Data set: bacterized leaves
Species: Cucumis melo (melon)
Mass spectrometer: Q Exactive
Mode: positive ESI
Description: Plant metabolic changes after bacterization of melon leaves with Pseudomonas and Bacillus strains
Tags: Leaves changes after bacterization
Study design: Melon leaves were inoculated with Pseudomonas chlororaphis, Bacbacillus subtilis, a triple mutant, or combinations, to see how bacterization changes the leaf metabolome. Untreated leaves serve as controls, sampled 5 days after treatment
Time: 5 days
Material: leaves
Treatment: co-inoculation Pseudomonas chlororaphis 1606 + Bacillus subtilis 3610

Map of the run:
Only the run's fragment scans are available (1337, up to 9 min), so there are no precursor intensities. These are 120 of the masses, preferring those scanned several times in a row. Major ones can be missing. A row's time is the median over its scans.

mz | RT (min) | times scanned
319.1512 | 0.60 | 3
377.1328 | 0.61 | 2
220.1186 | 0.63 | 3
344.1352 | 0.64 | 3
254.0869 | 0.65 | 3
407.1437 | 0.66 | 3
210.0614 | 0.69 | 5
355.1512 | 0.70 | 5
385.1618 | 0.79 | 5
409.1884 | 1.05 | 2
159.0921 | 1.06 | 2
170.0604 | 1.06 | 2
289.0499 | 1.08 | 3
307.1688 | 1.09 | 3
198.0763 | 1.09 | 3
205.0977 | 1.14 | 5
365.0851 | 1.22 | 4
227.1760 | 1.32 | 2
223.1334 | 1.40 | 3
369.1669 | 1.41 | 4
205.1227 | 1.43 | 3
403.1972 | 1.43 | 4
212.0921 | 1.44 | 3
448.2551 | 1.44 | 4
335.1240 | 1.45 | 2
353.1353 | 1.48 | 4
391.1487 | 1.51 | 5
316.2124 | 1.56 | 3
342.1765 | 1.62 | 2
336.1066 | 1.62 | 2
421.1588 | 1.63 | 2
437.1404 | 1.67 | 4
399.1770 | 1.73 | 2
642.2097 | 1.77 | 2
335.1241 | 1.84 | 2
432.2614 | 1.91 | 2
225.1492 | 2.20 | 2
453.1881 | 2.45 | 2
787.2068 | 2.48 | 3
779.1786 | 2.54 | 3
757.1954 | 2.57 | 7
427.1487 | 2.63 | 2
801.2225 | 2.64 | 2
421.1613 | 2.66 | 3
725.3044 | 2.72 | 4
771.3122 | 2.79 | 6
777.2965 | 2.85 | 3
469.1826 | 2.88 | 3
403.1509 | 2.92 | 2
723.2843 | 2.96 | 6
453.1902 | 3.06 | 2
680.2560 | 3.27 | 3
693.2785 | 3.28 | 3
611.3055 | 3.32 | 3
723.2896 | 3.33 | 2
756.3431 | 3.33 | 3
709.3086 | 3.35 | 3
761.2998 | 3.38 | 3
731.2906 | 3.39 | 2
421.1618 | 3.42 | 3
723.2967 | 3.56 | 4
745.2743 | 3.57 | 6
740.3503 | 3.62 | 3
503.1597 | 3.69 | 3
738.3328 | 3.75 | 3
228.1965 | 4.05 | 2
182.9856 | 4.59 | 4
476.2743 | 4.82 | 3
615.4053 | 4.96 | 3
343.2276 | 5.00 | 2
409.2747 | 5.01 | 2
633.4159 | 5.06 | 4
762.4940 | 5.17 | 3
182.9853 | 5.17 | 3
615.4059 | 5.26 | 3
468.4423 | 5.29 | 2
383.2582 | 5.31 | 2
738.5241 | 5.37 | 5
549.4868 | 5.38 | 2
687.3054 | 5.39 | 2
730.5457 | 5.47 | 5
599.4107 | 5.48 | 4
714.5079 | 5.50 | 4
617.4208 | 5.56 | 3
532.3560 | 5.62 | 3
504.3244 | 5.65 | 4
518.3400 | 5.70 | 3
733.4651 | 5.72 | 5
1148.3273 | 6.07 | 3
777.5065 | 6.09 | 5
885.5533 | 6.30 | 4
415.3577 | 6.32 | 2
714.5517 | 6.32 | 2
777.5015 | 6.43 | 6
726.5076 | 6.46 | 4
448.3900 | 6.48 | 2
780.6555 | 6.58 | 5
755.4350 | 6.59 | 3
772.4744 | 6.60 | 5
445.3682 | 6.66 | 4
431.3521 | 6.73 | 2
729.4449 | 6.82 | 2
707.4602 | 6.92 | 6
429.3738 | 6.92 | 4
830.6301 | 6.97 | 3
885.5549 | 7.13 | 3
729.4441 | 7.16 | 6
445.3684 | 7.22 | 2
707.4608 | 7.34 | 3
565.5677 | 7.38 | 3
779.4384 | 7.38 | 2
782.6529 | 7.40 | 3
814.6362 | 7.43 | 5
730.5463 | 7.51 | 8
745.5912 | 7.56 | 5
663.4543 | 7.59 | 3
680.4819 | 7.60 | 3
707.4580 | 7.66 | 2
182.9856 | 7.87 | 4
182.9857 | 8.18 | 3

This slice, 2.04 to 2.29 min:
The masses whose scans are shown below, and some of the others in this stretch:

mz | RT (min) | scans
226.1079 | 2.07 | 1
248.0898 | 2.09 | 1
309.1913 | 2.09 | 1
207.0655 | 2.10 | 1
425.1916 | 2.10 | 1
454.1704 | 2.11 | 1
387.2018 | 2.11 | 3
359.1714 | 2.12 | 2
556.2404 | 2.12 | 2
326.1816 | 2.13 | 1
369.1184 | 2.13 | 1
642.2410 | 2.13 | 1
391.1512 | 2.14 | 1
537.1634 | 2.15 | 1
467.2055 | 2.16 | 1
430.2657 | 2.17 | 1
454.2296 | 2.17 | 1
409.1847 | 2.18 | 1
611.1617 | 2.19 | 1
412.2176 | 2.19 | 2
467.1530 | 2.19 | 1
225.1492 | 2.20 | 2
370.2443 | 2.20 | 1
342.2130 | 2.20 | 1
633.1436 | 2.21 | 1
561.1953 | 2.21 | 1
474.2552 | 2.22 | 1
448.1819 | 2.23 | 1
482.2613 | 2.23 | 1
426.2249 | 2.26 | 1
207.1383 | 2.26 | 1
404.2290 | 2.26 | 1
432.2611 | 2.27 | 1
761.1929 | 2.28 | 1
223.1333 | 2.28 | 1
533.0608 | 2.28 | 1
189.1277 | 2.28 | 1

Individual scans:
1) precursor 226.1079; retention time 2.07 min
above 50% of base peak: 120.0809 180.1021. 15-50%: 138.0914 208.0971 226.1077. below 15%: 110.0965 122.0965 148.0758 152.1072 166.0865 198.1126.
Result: Level 3: related to the [M+H]+ ion of 3-[5-acetyl-4-(carboxymethyl)-1H-pyrrol-3-yl]propanoic acid, CC(=O)c1[nH]cc(CCC(=O)O)c1CC(=O)O, with +H2 -O (-13.9793 Da). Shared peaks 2, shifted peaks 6. Formula C11H15NO4, [M+H]+. The link is tentative.
Peak formulas, by exact mass: m/z 110.0965 C7H12N+ | m/z 120.0809 C8H10N+ | m/z 138.0914 C8H12NO+ | m/z 148.0758 C9H10NO+ | m/z 166.0865 C9H12NO2+ | m/z 180.1021 C10H14NO2+ | m/z 208.0971 C11H14NO3+ | m/z 226.1077 C11H16NO4+ (precursor)

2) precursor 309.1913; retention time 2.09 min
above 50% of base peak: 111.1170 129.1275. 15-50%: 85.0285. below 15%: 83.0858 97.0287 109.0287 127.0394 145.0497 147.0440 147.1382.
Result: Likely formula C14H28O7 ([M+H]+, ion C14H29O7+). Estimated probability 0.97.
Peak formulas, by exact mass: m/z 83.0858 C6H11+ | m/z 85.0285 C4H5O2+ | m/z 97.0287 C5H5O2+ | m/z 109.0287 C6H5O2+ | m/z 111.1170 C8H15+ | m/z 127.0394 C6H7O3+ | m/z 129.1275 C8H17O+ | m/z 145.0497 C6H9O4+ | m/z 147.0440 C9H7O2+ | m/z 147.1382 C8H19O2+

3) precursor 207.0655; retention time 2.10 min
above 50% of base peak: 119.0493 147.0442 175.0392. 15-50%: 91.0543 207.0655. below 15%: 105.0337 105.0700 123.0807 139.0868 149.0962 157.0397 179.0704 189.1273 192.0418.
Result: The ion is C11H11O4+. Estimated probability 1.00.
Peak formulas, by exact mass: m/z 91.0543 C7H7+ | m/z 119.0493 C8H7O+ | m/z 147.0442 C9H7O2+ | m/z 175.0392 C10H7O3+ | m/z 179.0704 C10H11O3+ | m/z 207.0655 C11H11O4+ (precursor)

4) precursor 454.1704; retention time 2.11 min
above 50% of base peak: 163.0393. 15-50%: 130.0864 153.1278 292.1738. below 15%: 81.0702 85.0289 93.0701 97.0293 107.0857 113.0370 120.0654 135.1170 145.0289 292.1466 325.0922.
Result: Likely formula C21H27NO10 ([M+H]+, ion C21H28NO10+). Estimated probability 0.86.
Peak formulas, by exact mass: m/z 81.0702 C6H9+ | m/z 93.0701 C7H9+ | m/z 130.0864 C6H12NO2+ | m/z 135.1170 C10H15+ | m/z 153.1278 C10H17O+ | m/z 163.0393 C9H7O3+

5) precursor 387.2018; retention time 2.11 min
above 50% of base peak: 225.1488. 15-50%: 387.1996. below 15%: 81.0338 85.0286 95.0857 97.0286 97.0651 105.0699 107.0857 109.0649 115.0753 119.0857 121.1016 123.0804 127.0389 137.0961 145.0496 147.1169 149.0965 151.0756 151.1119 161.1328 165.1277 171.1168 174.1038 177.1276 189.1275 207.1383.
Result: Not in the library, but it fragments like Megastigm-5-en-4-one 9-glucoside (CC1=C(CCC(C)OC2OC(CO)C(O)C(O)C2O)C(C)(C)CCC1=O) offset by +13.9793 = +O -H2. 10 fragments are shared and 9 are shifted. Likely C19H30O8, observed as [M+H]+. The formula is firmer than the structure.
Peak formulas, by exact mass: m/z 81.0338 C5H5O+ | m/z 85.0286 C4H5O2+ | m/z 95.0857 C7H11+ | m/z 97.0286 C5H5O2+ | m/z 97.0651 C6H9O+ | m/z 105.0699 C8H9+ | m/z 107.0857 C8H11+ | m/z 109.0649 C7H9O+ | m/z 119.0857 C9H11+ | m/z 121.1016 C9H13+ | m/z 123.0804 C8H11O+ | m/z 127.0389 C6H7O3+ | m/z 137.0961 C9H13O+ | m/z 145.0496 C6H9O4+ | m/z 147.1169 C11H15+ | m/z 149.0965 C10H13O+ | m/z 151.0756 C9H11O2+ | m/z 165.1277 C11H17O+ | m/z 189.1275 C13H17O+ | m/z 207.1383 C13H19O2+ | m/z 225.1488 C13H21O3+ | m/z 387.1996 C19H31O8+ (precursor)

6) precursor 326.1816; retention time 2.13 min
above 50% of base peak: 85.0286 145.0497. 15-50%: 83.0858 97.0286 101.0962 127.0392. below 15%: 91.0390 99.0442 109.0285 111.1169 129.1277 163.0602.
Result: Likely formula C13H24O8 ([M+NH4]+, ion C13H28NO8+). Estimated probability 0.98.
Peak formulas, by exact mass: m/z 83.0858 C6H11+ | m/z 85.0286 C4H5O2+ | m/z 91.0390 C3H7O3+ | m/z 97.0286 C5H5O2+ | m/z 99.0442 C5H7O2+ | m/z 101.0962 C6H13O+ | m/z 109.0285 C6H5O2+ | m/z 111.1169 C8H15+ | m/z 127.0392 C6H7O3+ | m/z 129.1277 C8H17O+ | m/z 145.0497 C6H9O4+ | m/z 163.0602 C6H11O5+

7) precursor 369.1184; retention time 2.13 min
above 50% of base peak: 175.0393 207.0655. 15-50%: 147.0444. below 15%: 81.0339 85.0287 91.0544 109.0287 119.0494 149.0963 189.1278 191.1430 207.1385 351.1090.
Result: The ion is C17H21O9+. Estimated probability 1.00. Likely class: Cinnamic acids and derivatives.
Peak formulas, by exact mass: m/z 81.0339 C5H5O+ | m/z 85.0287 C4H5O2+ | m/z 109.0287 C6H5O2+ | m/z 119.0494 C8H7O+ | m/z 147.0444 C9H7O2+ | m/z 149.0963 C10H13O+ | m/z 175.0393 C10H7O3+ | m/z 189.1278 C13H17O+ | m/z 191.1430 C13H19O+ | m/z 207.0655 C11H11O4+ | m/z 207.1385 C13H19O2+ | m/z 351.1090 C17H19O8+

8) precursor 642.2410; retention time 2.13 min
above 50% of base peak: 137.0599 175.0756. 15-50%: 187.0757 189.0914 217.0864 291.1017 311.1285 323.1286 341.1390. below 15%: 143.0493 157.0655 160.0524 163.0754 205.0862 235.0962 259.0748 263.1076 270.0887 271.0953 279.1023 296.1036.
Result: Likely formula C29H36O15 ([M+NH4]+, ion C29H40NO15+). Estimated probability 0.99.
Peak formulas, by exact mass: m/z 137.0599 C8H9O2+ | m/z 143.0493 C10H7O+ | m/z 175.0756 C11H11O2+ | m/z 187.0757 C12H11O2+ | m/z 189.0914 C12H13O2+ | m/z 205.0862 C12H13O3+ | m/z 217.0864 C13H13O3+ | m/z 235.0962 C13H15O4+ | m/z 263.1076 C18H15O2+ | m/z 279.1023 C18H15O3+ | m/z 291.1017 C19H15O3+ | m/z 311.1285 C19H19O4+ | m/z 323.1286 C20H19O4+ | m/z 341.1390 C20H21O5+

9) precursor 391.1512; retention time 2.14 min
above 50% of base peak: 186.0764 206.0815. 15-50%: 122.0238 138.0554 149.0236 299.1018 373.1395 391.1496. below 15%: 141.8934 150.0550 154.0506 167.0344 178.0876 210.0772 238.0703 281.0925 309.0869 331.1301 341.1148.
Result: Best ion formula, uncertain: C19H23N2O7+. Estimated probability 0.51.
Peak formulas, by exact mass: m/z 122.0238 C6H4NO2+ | m/z 138.0554 C7H8NO2+ | m/z 149.0236 C8H5O3+ | m/z 154.0506 C7H8NO3+ | m/z 186.0764 C8H12NO4+ | m/z 206.0815 C11H12NO3+ | m/z 210.0772 C10H12NO4+ | m/z 238.0703 C11H12NO5+ | m/z 281.0925 C16H13N2O3+ | m/z 299.1018 C16H15N2O4+ | m/z 309.0869 C17H13N2O4+ | m/z 331.1301 C17H19N2O5+ | m/z 341.1148 C18H17N2O5+ | m/z 373.1395 C19H21N2O6+ | m/z 391.1496 C19H23N2O7+ (precursor)

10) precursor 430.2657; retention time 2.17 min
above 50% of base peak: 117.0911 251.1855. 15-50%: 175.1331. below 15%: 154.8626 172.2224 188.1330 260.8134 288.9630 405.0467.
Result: Likely formula C18H36O10 ([M+NH4]+, ion C18H40NO10+). Estimated probability 0.98.
Peak formulas, by exact mass: m/z 117.0911 C6H13O2+ | m/z 175.1331 C9H19O3+ | m/z 251.1855 C12H27O5+

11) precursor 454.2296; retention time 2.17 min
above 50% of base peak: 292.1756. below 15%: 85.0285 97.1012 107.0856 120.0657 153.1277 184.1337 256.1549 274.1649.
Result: The ion is C19H36NO11+. Estimated probability 0.93.
Peak formulas, by exact mass: m/z 120.0657 C4H10NO3+ | m/z 184.1337 C10H18NO2+ | m/z 256.1549 C13H22NO4+ | m/z 274.1649 C13H24NO5+ | m/z 292.1756 C13H26NO6+

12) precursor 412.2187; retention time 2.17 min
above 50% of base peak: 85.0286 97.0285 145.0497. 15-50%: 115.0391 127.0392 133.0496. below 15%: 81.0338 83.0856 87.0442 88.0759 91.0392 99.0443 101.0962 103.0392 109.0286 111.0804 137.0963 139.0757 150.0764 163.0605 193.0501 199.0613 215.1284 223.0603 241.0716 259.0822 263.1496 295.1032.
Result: The ion is C17H34NO10+. Estimated probability 1.00.
Peak formulas, by exact mass: m/z 83.0856 C6H11+ | m/z 85.0286 C4H5O2+ | m/z 87.0442 C4H7O2+ | m/z 97.0285 C5H5O2+ | m/z 99.0443 C5H7O2+ | m/z 109.0286 C6H5O2+ | m/z 115.0391 C5H7O3+ | m/z 127.0392 C6H7O3+ | m/z 133.0496 C5H9O4+ | m/z 145.0497 C6H9O4+ | m/z 163.0605 C6H11O5+ | m/z 223.0603 C11H11O5+

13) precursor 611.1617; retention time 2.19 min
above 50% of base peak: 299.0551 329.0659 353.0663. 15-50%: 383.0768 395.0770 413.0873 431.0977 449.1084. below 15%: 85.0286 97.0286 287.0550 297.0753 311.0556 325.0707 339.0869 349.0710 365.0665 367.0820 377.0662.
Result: The ion is C27H31O16+. Estimated probability 1.00.
Peak formulas, by exact mass: m/z 85.0286 C4H5O2+ | m/z 287.0550 C15H11O6+ | m/z 299.0551 C16H11O6+ | m/z 311.0556 C17H11O6+ | m/z 325.0707 C18H13O6+ | m/z 329.0659 C17H13O7+ | m/z 339.0869 C19H15O6+ | m/z 353.0663 C19H13O7+ | m/z 383.0768 C20H15O8+ | m/z 413.0873 C21H17O9+ | m/z 431.0977 C21H19O10+ | m/z 449.1084 C21H21O11+

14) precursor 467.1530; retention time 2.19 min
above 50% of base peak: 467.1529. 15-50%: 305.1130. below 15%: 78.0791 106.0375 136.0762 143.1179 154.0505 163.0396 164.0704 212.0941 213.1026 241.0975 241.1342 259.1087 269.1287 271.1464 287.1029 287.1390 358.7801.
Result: Fragments with one fitting formula: 154.0505 C7H8NO3+, 136.0762 C8H10NO+. Candidate ion formulas, none certain: C17H27N2O13+, score 0.27. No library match.

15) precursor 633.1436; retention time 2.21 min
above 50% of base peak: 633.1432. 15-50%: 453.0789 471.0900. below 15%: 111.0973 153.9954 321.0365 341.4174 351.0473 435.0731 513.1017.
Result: [M+Na]+ of C27H30O16; a weak lead is Lutonarin, O=c1cc(-c2ccc(O)c(O)c2)oc2cc(OC3OC(CO)C(O)C(O)C3O)c(C3OC(CO)C(O)C(O)C3O)c(O)c12 or something close to it. Estimated probability 0.53.
Peak formulas, by exact mass: m/z 321.0365 C16H10NaO6+ | m/z 351.0473 C17H12NaO7+ | m/z 453.0789 C21H18NaO10+ | m/z 471.0900 C21H20NaO11+ | m/z 633.1432 C27H30NaO16+ (precursor)
Ranked candidates for C27H30O16 [M+Na]+: 20% Lutonarin, O=c1cc(-c2ccc(O)c(O)c2)oc2cc(OC3OC(CO)C(O)C(O)C3O)c(C3OC(CO)C(O)C(O)C3O)c(O)c12 | 6% Meloside L, O=c1cc(-c2ccc(O)c(O)c2)oc2cc(O)c(C3OC(CO)C(O)C(O)C3OC3OC(CO)C(O)C(O)C3O)c(O)c12 | 4% 2''-O-Galactopyranosylorientin, O=c1cc(-c2ccc(O)c(O)c2)oc2c(C3OC(CO)C(O)C(O)C3OC3OC(CO)C(O)C(O)C3O)c(O)cc(O)c12 | 70% none of these

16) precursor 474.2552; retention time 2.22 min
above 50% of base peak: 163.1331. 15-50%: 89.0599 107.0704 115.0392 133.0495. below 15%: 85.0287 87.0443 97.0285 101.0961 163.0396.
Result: Likely formula C19H36O12 ([M+NH4]+, ion C19H40NO12+). Estimated probability 0.99.
Peak formulas, by exact mass: m/z 85.0287 C4H5O2+ | m/z 87.0443 C4H7O2+ | m/z 89.0599 C4H9O2+ | m/z 97.0285 C5H5O2+ | m/z 101.0961 C6H13O+ | m/z 107.0704 C4H11O3+ | m/z 115.0392 C5H7O3+ | m/z 133.0495 C5H9O4+ | m/z 163.0396 C9H7O3+ | m/z 163.1331 C8H19O3+

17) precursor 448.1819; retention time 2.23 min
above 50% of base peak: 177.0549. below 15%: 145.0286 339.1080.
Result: [M+NH4]+ of C19H26O11; a weak lead is Regaloside F, COc1cc(C=CC(=O)OCC(O)COC2OC(CO)C(O)C(O)C2O)ccc1O or something close to it. Estimated probability 0.52.
Peak formulas, by exact mass: m/z 145.0286 C9H5O2+ | m/z 177.0549 C10H9O3+ | m/z 339.1080 C16H19O8+
Ranked candidates for C19H26O11 [M+NH4]+: 7% Regaloside F, COc1cc(C=CC(=O)OCC(O)COC2OC(CO)C(O)C(O)C2O)ccc1O | 3% COc1cc(C=CC(=O)OCC2OC(OCC(O)CO)C(O)C(O)C2O)ccc1O (in silico) | 90% none of these

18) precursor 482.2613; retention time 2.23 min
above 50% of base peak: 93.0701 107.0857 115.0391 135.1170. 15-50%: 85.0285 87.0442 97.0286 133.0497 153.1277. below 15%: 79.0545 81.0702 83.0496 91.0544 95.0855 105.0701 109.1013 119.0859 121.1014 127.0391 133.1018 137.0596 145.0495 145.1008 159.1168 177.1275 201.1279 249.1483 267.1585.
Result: Likely formula C21H36O11 ([M+NH4]+, ion C21H40NO11+). Estimated probability 0.98.
Peak formulas, by exact mass: m/z 79.0545 C6H7+ | m/z 81.0702 C6H9+ | m/z 85.0285 C4H5O2+ | m/z 87.0442 C4H7O2+ | m/z 91.0544 C7H7+ | m/z 93.0701 C7H9+ | m/z 95.0855 C7H11+ | m/z 97.0286 C5H5O2+ | m/z 107.0857 C8H11+ | m/z 115.0391 C5H7O3+ | m/z 121.1014 C9H13+ | m/z 127.0391 C6H7O3+ | m/z 133.0497 C5H9O4+ | m/z 135.1170 C10H15+ | m/z 145.0495 C6H9O4+ | m/z 153.1277 C10H17O+ | m/z 177.1275 C12H17O+

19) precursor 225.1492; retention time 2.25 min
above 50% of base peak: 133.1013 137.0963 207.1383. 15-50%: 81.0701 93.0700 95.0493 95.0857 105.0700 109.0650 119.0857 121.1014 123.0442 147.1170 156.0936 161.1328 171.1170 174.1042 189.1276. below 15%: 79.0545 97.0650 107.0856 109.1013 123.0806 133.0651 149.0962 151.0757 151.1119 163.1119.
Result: The ion is C13H21O3+. Estimated probability 1.00.
Peak formulas, by exact mass: m/z 79.0545 C6H7+ | m/z 81.0701 C6H9+ | m/z 93.0700 C7H9+ | m/z 95.0493 C6H7O+ | m/z 95.0857 C7H11+ | m/z 97.0650 C6H9O+ | m/z 105.0700 C8H9+ | m/z 107.0856 C8H11+ | m/z 109.0650 C7H9O+ | m/z 109.1013 C8H13+ | m/z 119.0857 C9H11+ | m/z 121.1014 C9H13+ | m/z 123.0442 C7H7O2+ | m/z 123.0806 C8H11O+ | m/z 133.1013 C10H13+ | m/z 137.0963 C9H13O+ | m/z 147.1170 C11H15+ | m/z 149.0962 C10H13O+ | m/z 151.0757 C9H11O2+ | m/z 151.1119 C10H15O+ | m/z 156.0936 C12H12+• | m/z 161.1328 C12H17+ | m/z 163.1119 C11H15O+ | m/z 171.1170 C13H15+ | m/z 174.1042 C12H14O+• | m/z 189.1276 C13H17O+ | m/z 207.1383 C13H19O2+

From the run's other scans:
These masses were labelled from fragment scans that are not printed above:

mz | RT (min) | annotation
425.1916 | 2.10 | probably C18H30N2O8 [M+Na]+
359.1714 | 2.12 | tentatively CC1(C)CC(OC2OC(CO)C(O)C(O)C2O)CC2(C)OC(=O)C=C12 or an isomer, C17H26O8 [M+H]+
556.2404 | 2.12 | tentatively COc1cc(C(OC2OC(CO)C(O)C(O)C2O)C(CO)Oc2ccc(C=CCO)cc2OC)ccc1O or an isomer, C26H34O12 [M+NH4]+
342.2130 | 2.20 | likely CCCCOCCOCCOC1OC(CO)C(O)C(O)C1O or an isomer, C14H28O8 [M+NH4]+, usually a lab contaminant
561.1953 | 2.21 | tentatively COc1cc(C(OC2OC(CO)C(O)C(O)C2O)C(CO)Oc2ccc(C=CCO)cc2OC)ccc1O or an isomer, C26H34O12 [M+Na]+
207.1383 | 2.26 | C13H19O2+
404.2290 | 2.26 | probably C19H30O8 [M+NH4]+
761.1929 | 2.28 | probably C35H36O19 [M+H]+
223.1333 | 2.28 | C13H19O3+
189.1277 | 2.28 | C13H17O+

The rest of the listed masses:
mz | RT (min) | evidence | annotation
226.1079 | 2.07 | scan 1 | probably C11H15NO4 [M+H]+
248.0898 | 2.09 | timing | probably [M+Na]+ of the molecule that gives 226.1079 (C11H15NO4)
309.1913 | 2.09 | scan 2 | probably C14H28O7 [M+H]+
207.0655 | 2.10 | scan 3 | C11H11O4+
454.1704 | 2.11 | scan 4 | probably C21H27NO10 [M+H]+
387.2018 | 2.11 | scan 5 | probably C19H30O8 [M+H]+
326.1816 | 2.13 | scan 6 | probably C13H24O8 [M+NH4]+
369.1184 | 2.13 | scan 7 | C17H21O9+
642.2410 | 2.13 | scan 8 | probably C29H36O15 [M+NH4]+
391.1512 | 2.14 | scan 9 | tentatively C19H23N2O7+
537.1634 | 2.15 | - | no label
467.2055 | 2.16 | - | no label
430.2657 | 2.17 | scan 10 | probably C18H36O10 [M+NH4]+
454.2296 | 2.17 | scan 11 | C19H36NO11+
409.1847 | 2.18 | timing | probably [M+Na]+ of the molecule that gives 387.2018 (C19H30O8)
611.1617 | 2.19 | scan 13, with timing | probably [M+H]+ of the molecule that gives 633.1436 (tentatively Lutonarin or an isomer)
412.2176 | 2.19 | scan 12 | C17H34NO10+
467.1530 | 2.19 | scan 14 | no label
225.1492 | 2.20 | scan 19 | C13H21O3+
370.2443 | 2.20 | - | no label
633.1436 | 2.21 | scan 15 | tentatively Lutonarin or an isomer, C27H30O16 [M+Na]+
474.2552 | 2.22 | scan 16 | probably C19H36O12 [M+NH4]+
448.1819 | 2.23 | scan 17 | tentatively Regaloside F or an isomer, C19H26O11 [M+NH4]+
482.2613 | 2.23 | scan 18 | probably C21H36O11 [M+NH4]+
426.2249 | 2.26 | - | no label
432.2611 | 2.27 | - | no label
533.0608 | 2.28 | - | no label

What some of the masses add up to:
- At 2.07 min, 2 masses probably come from one molecule, C11H15NO4: 226.1079 [M+H]+ and 248.0898 [M+Na]+.
- At 2.11 min, 2 masses probably come from one molecule, C19H30O8: 387.2018 [M+H]+ and 409.1847 [M+Na]+.
- At 2.21 min, 2 masses probably come from one molecule, tentatively Lutonarin or an isomer (C27H30O16): 633.1436 [M+Na]+ and 611.1617 [M+H]+.